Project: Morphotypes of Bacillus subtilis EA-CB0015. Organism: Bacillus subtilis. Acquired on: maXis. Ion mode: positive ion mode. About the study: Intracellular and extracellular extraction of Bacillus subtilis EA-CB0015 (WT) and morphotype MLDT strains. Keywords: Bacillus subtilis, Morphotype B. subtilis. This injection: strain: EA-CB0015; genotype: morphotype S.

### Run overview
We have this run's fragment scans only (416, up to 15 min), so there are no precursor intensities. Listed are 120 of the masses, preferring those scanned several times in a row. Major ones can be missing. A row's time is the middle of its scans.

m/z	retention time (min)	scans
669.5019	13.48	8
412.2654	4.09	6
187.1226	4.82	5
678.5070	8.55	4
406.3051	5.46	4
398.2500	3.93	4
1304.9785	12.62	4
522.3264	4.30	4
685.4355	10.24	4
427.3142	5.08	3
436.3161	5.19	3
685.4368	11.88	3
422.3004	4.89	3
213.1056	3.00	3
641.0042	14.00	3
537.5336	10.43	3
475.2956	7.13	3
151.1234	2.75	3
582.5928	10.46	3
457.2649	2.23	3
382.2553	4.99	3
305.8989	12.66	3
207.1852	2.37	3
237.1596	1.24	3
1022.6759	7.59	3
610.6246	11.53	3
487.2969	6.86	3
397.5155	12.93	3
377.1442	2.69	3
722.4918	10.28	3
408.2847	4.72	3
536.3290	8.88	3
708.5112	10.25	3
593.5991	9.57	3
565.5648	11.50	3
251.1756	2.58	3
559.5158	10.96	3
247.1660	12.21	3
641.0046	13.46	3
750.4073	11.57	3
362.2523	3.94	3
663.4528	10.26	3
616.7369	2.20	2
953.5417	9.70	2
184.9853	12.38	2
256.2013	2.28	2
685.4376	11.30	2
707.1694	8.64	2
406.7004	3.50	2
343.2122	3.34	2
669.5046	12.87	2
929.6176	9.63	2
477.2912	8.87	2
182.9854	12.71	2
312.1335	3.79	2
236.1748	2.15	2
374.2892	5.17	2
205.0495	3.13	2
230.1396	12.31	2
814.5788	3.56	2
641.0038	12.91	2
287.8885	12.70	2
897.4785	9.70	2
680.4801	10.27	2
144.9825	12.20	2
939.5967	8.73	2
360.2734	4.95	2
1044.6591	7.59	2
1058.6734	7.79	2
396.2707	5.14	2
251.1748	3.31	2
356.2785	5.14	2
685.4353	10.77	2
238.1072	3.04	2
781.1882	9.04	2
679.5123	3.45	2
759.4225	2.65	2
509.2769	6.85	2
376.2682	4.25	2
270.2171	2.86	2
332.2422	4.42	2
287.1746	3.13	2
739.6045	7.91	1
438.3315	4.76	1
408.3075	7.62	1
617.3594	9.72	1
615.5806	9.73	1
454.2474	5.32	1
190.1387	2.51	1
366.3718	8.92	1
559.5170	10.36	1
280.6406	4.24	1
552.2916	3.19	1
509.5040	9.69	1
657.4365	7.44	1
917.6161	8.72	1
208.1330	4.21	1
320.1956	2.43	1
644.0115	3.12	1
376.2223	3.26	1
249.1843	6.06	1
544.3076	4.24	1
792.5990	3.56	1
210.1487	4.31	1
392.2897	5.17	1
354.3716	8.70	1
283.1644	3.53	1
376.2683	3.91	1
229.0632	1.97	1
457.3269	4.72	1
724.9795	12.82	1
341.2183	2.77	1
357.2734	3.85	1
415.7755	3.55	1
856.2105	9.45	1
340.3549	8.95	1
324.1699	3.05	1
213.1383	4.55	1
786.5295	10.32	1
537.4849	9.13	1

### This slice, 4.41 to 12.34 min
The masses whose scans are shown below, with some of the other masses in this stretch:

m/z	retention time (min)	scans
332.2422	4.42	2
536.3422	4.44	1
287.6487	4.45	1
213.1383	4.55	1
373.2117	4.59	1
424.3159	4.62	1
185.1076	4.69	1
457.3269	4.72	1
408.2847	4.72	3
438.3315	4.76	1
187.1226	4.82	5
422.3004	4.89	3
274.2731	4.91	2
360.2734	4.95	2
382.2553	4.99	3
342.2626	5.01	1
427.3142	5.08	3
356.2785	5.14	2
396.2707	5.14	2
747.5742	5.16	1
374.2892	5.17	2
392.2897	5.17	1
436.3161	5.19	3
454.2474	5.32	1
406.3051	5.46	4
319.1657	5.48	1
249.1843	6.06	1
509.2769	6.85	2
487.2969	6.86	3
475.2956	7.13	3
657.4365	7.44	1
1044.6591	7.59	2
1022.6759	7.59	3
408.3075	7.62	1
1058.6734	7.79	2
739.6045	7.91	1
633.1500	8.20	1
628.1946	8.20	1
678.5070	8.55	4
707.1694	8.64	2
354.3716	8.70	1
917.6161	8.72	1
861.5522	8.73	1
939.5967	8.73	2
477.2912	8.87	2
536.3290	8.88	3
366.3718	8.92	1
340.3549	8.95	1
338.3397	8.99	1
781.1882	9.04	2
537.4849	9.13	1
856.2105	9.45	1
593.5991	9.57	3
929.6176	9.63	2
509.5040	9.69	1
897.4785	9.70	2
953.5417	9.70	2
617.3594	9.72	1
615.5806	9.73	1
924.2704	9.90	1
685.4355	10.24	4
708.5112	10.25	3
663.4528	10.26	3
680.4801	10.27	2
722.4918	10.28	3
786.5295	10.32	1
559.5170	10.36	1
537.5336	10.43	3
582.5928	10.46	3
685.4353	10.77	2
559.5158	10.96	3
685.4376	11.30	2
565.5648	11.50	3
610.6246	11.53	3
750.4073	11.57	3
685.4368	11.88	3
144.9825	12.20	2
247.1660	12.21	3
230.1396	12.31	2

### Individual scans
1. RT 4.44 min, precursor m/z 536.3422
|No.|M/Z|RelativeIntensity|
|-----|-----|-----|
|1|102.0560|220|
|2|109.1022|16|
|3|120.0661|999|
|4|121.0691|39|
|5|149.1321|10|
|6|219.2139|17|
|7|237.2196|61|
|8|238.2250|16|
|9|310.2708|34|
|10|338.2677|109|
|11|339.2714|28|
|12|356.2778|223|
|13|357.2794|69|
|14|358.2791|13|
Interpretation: Ion C26H50NO10+, likely [M+H]+ of C26H49NO10; structure open.
Annotated peaks:
  356.2778 C20H38NO4+
  338.2677 C20H36NO3+
  120.0661 C4H10NO3+
  102.0560 C4H8NO2+

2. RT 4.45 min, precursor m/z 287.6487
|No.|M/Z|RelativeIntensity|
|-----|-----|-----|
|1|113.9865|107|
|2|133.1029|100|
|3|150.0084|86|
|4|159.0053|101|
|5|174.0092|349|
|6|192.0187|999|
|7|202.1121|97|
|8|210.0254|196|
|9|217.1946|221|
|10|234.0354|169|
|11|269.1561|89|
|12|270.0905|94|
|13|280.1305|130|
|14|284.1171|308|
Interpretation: No confident match or formula.

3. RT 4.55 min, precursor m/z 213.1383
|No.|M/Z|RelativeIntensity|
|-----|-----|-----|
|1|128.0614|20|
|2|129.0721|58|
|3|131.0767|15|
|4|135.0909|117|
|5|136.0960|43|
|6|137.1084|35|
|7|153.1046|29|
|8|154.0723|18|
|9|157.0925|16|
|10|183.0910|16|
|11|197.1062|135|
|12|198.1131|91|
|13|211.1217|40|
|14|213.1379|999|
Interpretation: Ion formula C14H17N2+; adduct and structure open. This scan alone may not settle the call.

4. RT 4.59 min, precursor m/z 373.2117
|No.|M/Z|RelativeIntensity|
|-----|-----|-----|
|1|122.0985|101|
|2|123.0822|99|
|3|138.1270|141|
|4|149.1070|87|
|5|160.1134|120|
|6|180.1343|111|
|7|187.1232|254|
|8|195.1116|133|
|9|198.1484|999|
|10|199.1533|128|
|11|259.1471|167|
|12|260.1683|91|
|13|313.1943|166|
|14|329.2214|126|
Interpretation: Ion formula probably C21H29N2O4+.
Annotated peaks:
  329.2214 C20H29N2O2+ loss of CO2
  313.1943 C19H25N2O2+ loss of C2H4O2
  198.1484 C11H20NO2+
  195.1116 C10H15N2O2+
  187.1232 C12H15N2+
  160.1134 C11H14N+
  149.1070 C9H13N2+
  138.1270 C9H16N+
  123.0822 C8H11O+

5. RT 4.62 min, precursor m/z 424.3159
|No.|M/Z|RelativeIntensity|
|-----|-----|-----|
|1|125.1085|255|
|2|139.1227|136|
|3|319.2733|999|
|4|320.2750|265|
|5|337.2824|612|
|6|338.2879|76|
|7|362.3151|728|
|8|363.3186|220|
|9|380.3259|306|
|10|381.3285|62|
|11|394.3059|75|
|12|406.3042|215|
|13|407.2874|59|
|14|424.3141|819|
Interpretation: Mass differences fit CO2 to 380.3259. Low-mass fragments fit 125.1085 C7H13N2+.

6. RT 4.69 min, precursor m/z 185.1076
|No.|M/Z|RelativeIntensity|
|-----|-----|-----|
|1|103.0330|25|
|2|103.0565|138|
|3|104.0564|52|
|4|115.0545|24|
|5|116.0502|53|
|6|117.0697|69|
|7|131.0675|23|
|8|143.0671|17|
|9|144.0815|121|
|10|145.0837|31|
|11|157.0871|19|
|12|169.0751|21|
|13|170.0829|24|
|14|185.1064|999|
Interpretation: Ion formula C12H13N2+; adduct and structure open.

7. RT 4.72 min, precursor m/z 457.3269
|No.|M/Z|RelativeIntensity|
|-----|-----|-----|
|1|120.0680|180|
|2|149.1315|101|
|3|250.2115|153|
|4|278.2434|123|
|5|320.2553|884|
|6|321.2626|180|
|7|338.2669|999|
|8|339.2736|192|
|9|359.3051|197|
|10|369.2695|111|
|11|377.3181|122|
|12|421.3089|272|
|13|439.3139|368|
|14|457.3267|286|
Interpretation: Ion formula probably C24H45N2O6+.
Annotated peaks:
  457.3267 C24H45N2O6+ (precursor)
  439.3139 C24H43N2O5+ loss of H2O
  421.3089 C24H41N2O4+ loss of 2 H2O
  377.3181 C23H41N2O2+ loss of CH4O4
  359.3051 C23H39N2O+
  338.2669 C20H36NO3+
  321.2626 C17H37O5+
  149.1315 C11H17+
Chance of each structure for C24H44N2O6 [M+H]+:
  0.19 CCCCCCCCCCCC(=O)NC(C(=O)NC(C(=O)O)C(C)O)=C(O)CCCCC
  0.16 CCCCCCCCCCCCCC(=O)NC(C(=O)NC(C(=O)O)C(C)O)=C(O)CCC
  0.03 CC(=CC(C)CC(C)CC(C)CC(C)C(C)O)C(=O)NCCC(=O)NC(C(=O)O)C(C)O (in silico)
  0.62 not listed

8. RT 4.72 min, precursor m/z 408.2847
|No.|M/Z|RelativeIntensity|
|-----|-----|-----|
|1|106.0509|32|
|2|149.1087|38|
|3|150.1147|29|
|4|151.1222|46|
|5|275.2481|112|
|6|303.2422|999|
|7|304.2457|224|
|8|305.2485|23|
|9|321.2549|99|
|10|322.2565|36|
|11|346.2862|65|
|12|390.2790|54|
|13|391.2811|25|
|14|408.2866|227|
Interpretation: Formula candidates: C22H38N3O4+, score 0.75. Top candidate: [M+H]+ of C22H37N3O4. Under C22H38N3O4+: assigned ions: 390.2790 C22H36N3O3+, 346.2862 C21H36N3O+, 321.2549 C19H33N2O2+, 303.2422 C19H31N2O+, 275.2481 C18H31N2+, 151.1222 C9H15N2+.

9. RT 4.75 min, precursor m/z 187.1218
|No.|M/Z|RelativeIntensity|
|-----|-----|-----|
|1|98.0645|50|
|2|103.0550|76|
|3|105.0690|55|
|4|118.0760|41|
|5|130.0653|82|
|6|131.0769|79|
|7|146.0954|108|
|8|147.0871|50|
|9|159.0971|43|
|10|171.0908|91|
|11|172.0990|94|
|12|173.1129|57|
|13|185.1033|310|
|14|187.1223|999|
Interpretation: Ion formula probably C12H15N2+. This scan alone may not settle the call.

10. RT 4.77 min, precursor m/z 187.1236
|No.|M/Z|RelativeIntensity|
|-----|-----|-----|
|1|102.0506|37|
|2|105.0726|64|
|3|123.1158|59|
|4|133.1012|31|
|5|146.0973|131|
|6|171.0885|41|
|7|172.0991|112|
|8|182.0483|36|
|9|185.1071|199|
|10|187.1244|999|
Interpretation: Ion formula probably C12H15N2+.

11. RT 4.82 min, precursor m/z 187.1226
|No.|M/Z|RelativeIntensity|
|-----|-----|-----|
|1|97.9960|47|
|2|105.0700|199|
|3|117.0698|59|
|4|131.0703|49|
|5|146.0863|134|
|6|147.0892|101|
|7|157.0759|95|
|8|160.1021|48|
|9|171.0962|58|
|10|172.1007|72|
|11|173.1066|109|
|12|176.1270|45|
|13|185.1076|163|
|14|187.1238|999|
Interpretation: Ion C12H15N2+, likely [M+H]+ of C12H14N2; structure open.

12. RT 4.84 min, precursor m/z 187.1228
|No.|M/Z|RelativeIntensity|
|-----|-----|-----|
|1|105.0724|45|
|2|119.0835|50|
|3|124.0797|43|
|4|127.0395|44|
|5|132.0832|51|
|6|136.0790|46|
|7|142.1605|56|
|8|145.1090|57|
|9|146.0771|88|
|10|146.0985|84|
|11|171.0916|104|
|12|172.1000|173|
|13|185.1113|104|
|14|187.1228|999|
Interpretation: Ion formula probably C12H15N2+.

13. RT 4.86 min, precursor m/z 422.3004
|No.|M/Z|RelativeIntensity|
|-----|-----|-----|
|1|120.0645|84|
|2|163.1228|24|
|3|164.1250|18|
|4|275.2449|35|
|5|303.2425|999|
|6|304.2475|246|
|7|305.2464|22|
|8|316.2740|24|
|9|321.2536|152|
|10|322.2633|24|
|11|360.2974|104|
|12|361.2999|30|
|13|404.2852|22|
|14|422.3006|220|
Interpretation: Formula candidates: C23H40N3O4+, score 0.28. Low-mass fragments fit 120.0645 C4H10NO3+.

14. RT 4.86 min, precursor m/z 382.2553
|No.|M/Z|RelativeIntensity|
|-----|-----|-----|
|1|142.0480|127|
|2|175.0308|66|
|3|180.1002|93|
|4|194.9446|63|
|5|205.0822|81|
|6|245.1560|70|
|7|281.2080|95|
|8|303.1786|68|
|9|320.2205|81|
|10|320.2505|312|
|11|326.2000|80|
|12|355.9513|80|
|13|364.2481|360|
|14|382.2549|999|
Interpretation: Ion formula probably C19H37NNaO5+. This scan alone may not settle the call.

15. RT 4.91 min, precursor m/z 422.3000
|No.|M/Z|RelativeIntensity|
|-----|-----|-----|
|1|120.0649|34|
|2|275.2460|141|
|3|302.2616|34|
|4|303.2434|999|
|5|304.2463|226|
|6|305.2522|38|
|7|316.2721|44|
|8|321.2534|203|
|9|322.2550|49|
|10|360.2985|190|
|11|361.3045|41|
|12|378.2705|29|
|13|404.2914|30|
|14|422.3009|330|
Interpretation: Formula candidates: C23H40N3O4+, score 0.78. Top candidate: [M+H]+ of C23H39N3O4. Under C23H40N3O4+: peaks explained: 321.2534 C19H33N2O2+, 303.2434 C19H31N2O+.

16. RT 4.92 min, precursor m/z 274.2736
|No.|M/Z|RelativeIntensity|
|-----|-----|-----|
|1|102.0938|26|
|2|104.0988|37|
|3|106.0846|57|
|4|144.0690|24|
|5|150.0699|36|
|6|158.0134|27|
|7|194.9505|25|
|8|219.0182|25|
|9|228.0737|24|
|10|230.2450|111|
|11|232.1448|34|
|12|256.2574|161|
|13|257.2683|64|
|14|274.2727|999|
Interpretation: Ion formula C16H36NO2+; adduct and structure open. This scan alone may not settle the call.

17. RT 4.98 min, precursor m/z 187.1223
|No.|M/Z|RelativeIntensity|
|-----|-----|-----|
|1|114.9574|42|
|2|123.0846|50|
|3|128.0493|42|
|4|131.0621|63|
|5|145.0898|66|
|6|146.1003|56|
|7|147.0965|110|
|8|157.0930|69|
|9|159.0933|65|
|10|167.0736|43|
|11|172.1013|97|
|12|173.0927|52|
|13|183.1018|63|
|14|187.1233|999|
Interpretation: Ion formula probably C12H15N2+. This scan alone may not settle the call.

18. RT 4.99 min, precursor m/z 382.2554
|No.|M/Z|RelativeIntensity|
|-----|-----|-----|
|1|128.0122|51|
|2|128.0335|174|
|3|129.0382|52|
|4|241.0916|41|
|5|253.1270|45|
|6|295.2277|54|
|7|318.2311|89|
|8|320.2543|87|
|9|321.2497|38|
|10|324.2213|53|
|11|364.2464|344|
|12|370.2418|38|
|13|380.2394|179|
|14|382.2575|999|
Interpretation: Ion formula probably C19H37NNaO5+. This scan alone may not settle the call.
Annotated peaks:
  382.2575 C19H37NNaO5+ (precursor)
  364.2464 C19H35NNaO4+ loss of H2O
  320.2543 C18H35NNaO2+ loss of CH2O3
  318.2311 C16H32NO5+ loss of C3H5Na

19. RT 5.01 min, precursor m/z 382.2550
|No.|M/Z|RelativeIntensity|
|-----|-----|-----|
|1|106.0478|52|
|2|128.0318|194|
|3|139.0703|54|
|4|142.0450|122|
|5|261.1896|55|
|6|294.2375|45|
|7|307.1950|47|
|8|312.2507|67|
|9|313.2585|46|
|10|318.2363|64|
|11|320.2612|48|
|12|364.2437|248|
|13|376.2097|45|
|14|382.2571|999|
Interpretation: Ion formula probably C19H37NNaO5+. This scan alone may not settle the call.

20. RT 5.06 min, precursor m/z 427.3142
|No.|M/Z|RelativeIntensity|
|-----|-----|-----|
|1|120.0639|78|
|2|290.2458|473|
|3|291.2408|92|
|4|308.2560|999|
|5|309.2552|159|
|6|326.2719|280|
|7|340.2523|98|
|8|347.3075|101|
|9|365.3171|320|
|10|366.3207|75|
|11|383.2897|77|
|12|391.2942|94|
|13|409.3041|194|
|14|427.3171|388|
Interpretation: Mass differences fit H2O to 409.3041.

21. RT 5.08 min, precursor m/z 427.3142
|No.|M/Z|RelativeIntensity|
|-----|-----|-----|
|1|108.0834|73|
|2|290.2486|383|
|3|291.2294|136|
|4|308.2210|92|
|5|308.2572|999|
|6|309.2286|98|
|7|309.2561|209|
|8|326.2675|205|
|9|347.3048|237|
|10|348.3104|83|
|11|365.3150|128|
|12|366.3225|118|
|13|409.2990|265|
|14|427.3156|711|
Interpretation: Formula candidates: C23H43N2O5+, score 0.10.

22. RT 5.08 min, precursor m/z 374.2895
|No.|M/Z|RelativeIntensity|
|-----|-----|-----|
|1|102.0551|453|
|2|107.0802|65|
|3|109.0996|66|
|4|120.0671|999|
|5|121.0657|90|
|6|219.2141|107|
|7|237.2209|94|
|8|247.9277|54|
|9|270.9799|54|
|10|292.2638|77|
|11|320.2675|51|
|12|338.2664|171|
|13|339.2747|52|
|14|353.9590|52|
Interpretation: Ion C20H40NO5+, likely [M+H]+ of C20H39NO5; structure open. This scan alone may not settle the call.
Annotated peaks:
  292.2638 C19H34NO+
  237.2209 C16H29O+
  121.0657 C8H9O+
  120.0671 C4H10NO3+
  102.0551 C4H8NO2+

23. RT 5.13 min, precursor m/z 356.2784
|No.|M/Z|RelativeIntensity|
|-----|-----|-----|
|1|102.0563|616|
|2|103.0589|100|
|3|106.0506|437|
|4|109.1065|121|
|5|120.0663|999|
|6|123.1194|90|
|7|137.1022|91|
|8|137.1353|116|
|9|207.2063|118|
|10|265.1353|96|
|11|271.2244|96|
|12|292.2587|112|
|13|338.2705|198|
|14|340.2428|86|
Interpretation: Ion C20H38NO4+, likely [M+H]+ of C20H37NO4; structure open. Likely class: Carboxylic acids and derivatives.
Annotated peaks:
  338.2705 C20H36NO3+ loss of H2O
  120.0663 C4H10NO3+
  106.0506 C3H8NO3+
  102.0563 C4H8NO2+

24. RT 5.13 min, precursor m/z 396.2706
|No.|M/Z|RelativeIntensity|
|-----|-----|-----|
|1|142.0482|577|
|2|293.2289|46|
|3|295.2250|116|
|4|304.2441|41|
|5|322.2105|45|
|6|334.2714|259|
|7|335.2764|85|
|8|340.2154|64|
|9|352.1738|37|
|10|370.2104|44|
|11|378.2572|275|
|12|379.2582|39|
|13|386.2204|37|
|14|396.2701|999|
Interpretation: Appears at about the same time as scan 22, and together they fit one molecule, C20H39NO5, as [M+H]+ there and [M+Na]+ here. The ion is then C20H39NNaO5+.
Annotated peaks:
  396.2701 C20H39NNaO5+ (precursor)
  334.2714 C19H37NNaO2+ loss of CH2O3
  142.0482 C4H9NNaO3+

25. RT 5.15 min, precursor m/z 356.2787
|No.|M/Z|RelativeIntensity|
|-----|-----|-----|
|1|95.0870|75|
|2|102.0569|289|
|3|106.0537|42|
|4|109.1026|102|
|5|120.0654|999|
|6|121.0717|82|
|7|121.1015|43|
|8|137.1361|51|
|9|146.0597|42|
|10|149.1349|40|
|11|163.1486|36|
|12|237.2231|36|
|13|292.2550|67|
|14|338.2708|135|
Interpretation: Ion C20H38NO4+, likely [M+H]+ of C20H37NO4; structure open. Likely class: Carboxylic acids and derivatives. This scan alone may not settle the call.
Annotated peaks:
  338.2708 C20H36NO3+ loss of H2O
  146.0597 C9H8NO+
  121.1015 C9H13+
  120.0654 C4H10NO3+
  109.1026 C8H13+
  95.0870 C7H11+

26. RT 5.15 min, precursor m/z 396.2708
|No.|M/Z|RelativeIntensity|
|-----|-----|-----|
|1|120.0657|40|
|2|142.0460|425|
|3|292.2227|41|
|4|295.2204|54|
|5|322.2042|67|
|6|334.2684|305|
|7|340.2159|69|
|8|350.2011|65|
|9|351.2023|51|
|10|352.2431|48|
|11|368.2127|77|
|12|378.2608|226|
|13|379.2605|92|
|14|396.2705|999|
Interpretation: Elutes with scan 22, and together they fit one molecule, C20H39NO5, as [M+H]+ there and [M+Na]+ here. The ion is then C20H39NNaO5+.

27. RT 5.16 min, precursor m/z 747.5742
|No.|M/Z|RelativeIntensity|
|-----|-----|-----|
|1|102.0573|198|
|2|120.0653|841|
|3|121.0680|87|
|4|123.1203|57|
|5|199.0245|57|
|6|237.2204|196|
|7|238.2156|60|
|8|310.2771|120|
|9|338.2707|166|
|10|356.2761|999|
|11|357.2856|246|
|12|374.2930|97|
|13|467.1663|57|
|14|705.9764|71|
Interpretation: Comes out with scan 22, and together they fit one molecule, C20H39NO5, as [M+H]+ there and [2M+H]+ here. The ion is then C40H79N2O10+.
Annotated peaks:
  374.2930 C20H40NO5+
  338.2707 C20H36NO3+
  310.2771 C19H36NO2+
  238.2156 C15H28NO+
  237.2204 C16H29O+
  199.0245 C8H7O6+
  120.0653 C4H10NO3+

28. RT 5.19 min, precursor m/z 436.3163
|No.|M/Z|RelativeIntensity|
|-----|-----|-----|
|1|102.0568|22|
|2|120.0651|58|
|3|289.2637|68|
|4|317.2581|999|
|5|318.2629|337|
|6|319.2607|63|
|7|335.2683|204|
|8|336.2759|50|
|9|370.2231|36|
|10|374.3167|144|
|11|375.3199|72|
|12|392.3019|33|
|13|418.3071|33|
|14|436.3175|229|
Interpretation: Formula candidates: C24H42N3O4+, score 0.77. Top candidate: [M+H]+ of C24H41N3O4. Under C24H42N3O4+: assigned product ions: 374.3167 C23H40N3O+, 335.2683 C20H35N2O2+, 317.2581 C20H33N2O+, 289.2637 C19H33N2+, 120.0651 C4H10NO3+.

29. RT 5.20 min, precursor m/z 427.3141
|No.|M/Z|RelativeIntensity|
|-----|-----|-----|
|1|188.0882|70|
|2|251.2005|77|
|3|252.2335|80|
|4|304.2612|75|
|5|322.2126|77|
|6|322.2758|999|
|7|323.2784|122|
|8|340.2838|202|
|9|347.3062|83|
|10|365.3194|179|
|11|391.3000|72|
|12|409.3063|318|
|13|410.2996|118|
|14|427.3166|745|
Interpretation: Formula candidates: C23H43N2O5+, score 0.47. Mass differences fit H2O to 409.3063.

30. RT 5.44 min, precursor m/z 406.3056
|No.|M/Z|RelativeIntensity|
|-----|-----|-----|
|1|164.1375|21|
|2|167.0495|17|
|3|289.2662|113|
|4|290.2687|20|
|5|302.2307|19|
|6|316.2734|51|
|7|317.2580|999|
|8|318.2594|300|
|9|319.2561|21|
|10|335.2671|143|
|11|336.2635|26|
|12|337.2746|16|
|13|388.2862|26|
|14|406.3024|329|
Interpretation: Formula candidates: C21H45NO4P+, score 0.17.

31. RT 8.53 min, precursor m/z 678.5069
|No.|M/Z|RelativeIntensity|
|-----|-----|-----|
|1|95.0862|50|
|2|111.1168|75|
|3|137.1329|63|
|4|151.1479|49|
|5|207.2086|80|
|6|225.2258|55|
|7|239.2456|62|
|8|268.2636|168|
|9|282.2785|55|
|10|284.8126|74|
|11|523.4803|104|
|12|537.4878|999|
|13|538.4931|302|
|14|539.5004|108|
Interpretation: [M+H]+ of PE 31:0, C36H72NO8P (rule-based lipid annotation).
Annotated peaks:
  537.4878 C34H65O4+
  282.2785 C18H36NO+
  268.2636 C17H34NO+
  151.1479 C11H19+
  137.1329 C10H17+
  111.1168 C8H15+
  95.0862 C7H11+

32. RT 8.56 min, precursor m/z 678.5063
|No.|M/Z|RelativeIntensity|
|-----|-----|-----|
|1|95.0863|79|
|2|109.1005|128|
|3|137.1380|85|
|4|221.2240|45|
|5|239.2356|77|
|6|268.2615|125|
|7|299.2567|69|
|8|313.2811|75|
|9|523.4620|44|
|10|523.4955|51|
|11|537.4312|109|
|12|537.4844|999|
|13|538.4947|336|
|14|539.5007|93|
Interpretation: PE 31:0, C36H72NO8P, [M+H]+; phosphatidylethanolamine by its class-specific fragments. Sum composition; the individual chains are not resolved.
Annotated peaks:
  537.4312 C29H62O6P+
  299.2567 C18H35O3+
  239.2356 C16H31O+
  109.1005 C8H13+
  95.0863 C7H11+

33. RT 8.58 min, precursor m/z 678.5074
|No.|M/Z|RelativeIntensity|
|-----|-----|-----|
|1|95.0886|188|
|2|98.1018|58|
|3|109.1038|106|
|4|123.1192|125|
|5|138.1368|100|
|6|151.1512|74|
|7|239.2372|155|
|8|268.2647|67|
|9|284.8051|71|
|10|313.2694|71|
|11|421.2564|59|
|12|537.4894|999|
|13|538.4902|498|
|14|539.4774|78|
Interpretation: Lipid: PE 31:0 (C36H72NO8P, [M+H]+). Only the total of carbons and double bonds is known.
Annotated peaks:
  537.4894 C34H65O4+
  268.2647 C17H34NO+
  239.2372 C16H31O+

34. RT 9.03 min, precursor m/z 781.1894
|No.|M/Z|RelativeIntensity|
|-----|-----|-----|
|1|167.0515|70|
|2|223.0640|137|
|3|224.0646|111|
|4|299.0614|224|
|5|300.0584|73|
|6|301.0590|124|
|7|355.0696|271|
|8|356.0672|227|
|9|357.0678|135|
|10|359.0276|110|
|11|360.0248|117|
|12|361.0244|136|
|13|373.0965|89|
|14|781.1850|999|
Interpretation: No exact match. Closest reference: Kaempferol-3-O-galactoside-6''-rhamnoside-3'''-rha, CC1OC(OC2C(O)C(C)OC(OCC3OC(Oc4c(-c5ccc(O)cc5)oc5cc(O)cc(O)c5c4=O)C(O)C(O)C3O)C2O)C(O)C(O)C1O ([M+K]+ 779.1795), shifted by +2.0157 (+H2). Ion C33H42KO19+, neutral C33H42O19. The link is tentative.
Annotated peaks:
  373.0965 C12H21O13+
  301.0590 C12H13O9+
  299.0614 C9H15O11+

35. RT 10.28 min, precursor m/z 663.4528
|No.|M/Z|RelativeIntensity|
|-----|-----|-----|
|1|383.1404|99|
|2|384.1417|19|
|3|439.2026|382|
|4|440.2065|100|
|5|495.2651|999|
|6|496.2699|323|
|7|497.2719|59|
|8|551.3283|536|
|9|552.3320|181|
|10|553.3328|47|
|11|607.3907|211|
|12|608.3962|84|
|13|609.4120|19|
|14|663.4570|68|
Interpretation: C42H63O4P, seen as [M+H]+. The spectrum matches Tris(2,4-di-tert-butylphenyl)phosphate, C(C)(C)(C)c1ccc(OP(=O)(Oc2ccc(C(C)(C)C)cc2C(C)(C)C)Oc2ccc(C(C)(C)C)cc2C(C)(C)C)c(C(C)(C)C)c1 (MSI level 2). Class: Organic phosphoric acids and derivatives.
Annotated peaks:
  663.4570 C42H64O4P+ (precursor)
  607.3907 C38H56O4P+ loss of C4H8
  551.3283 C34H48O4P+
  495.2651 C30H40O4P+
  439.2026 C26H32O4P+
  383.1404 C22H24O4P+

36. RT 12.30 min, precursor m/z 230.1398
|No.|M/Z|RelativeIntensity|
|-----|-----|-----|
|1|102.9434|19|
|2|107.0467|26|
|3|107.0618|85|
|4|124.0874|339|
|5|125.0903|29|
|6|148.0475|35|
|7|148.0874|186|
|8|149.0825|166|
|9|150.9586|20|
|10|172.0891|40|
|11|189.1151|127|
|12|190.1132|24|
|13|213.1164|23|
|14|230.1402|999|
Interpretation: Ion formula C12H16N5+; adduct and structure open. Likely class: Diazines.
Annotated peaks:
  230.1402 C12H16N5+ (precursor)
  189.1151 C10H13N4+ loss of C2H3N
  149.0825 C7H9N4+ loss of C5H7N
  148.0874 C8H10N3+ loss of C4H6N2
  124.0874 C6H10N3+
  107.0618 C6H7N2+

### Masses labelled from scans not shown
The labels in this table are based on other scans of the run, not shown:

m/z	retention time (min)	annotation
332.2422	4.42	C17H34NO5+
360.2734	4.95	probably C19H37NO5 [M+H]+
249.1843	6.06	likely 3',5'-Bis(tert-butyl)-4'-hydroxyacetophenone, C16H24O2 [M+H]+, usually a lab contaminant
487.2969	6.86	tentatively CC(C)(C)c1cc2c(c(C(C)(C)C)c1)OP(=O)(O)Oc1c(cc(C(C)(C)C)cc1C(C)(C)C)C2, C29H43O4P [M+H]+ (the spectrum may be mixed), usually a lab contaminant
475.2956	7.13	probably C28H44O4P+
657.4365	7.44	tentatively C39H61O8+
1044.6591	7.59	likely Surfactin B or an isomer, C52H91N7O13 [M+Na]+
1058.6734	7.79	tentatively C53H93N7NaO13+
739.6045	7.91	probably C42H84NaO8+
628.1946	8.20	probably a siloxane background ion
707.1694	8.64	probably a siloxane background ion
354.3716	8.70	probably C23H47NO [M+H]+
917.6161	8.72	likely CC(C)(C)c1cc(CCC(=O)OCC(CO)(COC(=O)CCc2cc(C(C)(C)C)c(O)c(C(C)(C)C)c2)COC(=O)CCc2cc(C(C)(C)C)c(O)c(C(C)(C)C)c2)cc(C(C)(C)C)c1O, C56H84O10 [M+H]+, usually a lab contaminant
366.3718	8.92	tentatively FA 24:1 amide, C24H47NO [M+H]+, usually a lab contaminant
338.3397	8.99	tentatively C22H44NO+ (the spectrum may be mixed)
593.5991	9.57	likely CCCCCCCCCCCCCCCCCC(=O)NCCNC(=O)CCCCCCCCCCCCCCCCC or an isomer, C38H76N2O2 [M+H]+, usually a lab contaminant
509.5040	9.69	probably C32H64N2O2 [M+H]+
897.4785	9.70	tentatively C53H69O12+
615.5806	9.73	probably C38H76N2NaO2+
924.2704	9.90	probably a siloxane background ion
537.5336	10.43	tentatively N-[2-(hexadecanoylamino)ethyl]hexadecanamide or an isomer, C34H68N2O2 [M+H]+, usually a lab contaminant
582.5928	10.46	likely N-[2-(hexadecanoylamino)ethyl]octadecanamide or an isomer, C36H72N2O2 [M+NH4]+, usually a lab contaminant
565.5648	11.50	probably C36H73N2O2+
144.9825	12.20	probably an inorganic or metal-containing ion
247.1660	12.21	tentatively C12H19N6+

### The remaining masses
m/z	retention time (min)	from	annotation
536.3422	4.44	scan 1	probably C26H49NO10 [M+H]+
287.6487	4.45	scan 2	unknown
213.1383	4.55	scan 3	probably C14H17N2+
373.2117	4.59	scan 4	tentatively C21H29N2O4+
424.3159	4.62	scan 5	unknown
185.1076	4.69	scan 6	probably C12H13N2+
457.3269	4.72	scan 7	tentatively C24H45N2O6+
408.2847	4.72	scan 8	unknown
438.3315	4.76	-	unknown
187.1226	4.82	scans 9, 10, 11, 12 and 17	probably C12H14N2 [M+H]+
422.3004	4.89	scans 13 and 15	unknown
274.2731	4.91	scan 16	probably C16H36NO2+
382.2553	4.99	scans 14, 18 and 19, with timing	probably [M+Na]+ of the molecule that gives 360.2734 (C19H37NO5)
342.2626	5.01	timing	probably [M+H-H2O]+ of the molecule that gives 360.2734 (C19H37NO5)
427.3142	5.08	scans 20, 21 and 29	unknown
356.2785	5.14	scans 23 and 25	probably C20H37NO4 [M+H]+
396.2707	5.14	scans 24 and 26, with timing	probably [M+Na]+ of the molecule that gives 374.2892 (C20H39NO5)
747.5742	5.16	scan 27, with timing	probably [2M+H]+ of the molecule that gives 374.2892 (C20H39NO5)
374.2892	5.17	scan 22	probably C20H39NO5 [M+H]+
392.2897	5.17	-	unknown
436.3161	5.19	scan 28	unknown
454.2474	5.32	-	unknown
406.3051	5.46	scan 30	unknown
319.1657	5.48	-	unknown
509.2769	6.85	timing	probably [M+Na]+ of the molecule that gives 487.2969 (C29H43O4P), usually a lab contaminant
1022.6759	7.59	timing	probably [M+H]+ of the molecule that gives 1044.6591 (likely Surfactin B or an isomer)
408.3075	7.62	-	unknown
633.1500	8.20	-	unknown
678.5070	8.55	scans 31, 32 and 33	PE 31:0, C36H72NO8P [M+H]+
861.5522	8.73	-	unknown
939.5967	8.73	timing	probably [M+Na]+ of the molecule that gives 917.6161 (C56H84O10), usually a lab contaminant
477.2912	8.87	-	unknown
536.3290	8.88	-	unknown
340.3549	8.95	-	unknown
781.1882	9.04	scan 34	probably C33H42O19 [M+K]+
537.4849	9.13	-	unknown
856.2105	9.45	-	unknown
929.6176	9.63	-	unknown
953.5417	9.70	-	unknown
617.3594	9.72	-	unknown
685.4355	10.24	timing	probably [M+Na]+ of the molecule that gives 663.4528 (putatively Tris(2,4-di-tert-butylphenyl)phosphate), usually a lab contaminant
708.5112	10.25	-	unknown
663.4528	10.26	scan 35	putatively Tris(2,4-di-tert-butylphenyl)phosphate, C42H63O4P [M+H]+, usually a lab contaminant
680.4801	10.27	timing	probably [M+NH4]+ of the molecule that gives 663.4528 (putatively Tris(2,4-di-tert-butylphenyl)phosphate), usually a lab contaminant
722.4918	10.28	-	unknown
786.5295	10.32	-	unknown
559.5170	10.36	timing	probably [M+Na]+ of the molecule that gives 537.5336 (tentatively N-[2-(hexadecanoylamino)ethyl]hexadecanamide or an isomer), usually a lab contaminant
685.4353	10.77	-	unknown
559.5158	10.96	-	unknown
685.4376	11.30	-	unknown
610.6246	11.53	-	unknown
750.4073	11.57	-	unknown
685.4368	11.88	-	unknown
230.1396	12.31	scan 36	C12H16N5+

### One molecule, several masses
- At 4.95 min, 3 masses probably come from one molecule, C19H37NO5: 360.2734 [M+H]+, 382.2553 [M+Na]+ and 342.2626 [M+H-H2O]+.
- At 5.17 min, 3 masses probably come from one molecule, C20H39NO5: 374.2892 [M+H]+, 396.2707 [M+Na]+ and 747.5742 [2M+H]+.
- At 6.86 min, 2 masses probably come from one molecule, tentatively CC(C)(C)c1cc2c(c(C(C)(C)C)c1)OP(=O)(O)Oc1c(cc(C(C)(C)C)cc1C(C)(C)C)C2 (C29H43O4P), usually a lab contaminant: 487.2969 [M+H]+ and 509.2769 [M+Na]+.
- At 7.59 min, 2 masses probably come from one molecule, likely Surfactin B or an isomer (C52H91N7O13): 1044.6591 [M+Na]+ and 1022.6759 [M+H]+.
- At 8.72 min, 2 masses probably come from one molecule, likely CC(C)(C)c1cc(CCC(=O)OCC(CO)(COC(=O)CCc2cc(C(C)(C)C)c(O)c(C(C)(C)C)c2)COC(=O)CCc2cc(C(C)(C)C)c(O)c(C(C)(C)C)c2)cc(C(C)(C)C)c1O (C56H84O10), usually a lab contaminant: 917.6161 [M+H]+ and 939.5967 [M+Na]+.
- At 10.26 min, 3 masses probably come from one molecule, putatively Tris(2,4-di-tert-butylphenyl)phosphate (C42H63O4P), usually a lab contaminant: 663.4528 [M+H]+, 685.4355 [M+Na]+ and 680.4801 [M+NH4]+.
- At 10.43 min, 2 masses probably come from one molecule, tentatively N-[2-(hexadecanoylamino)ethyl]hexadecanamide or an isomer (C34H68N2O2), usually a lab contaminant: 537.5336 [M+H]+ and 559.5170 [M+Na]+.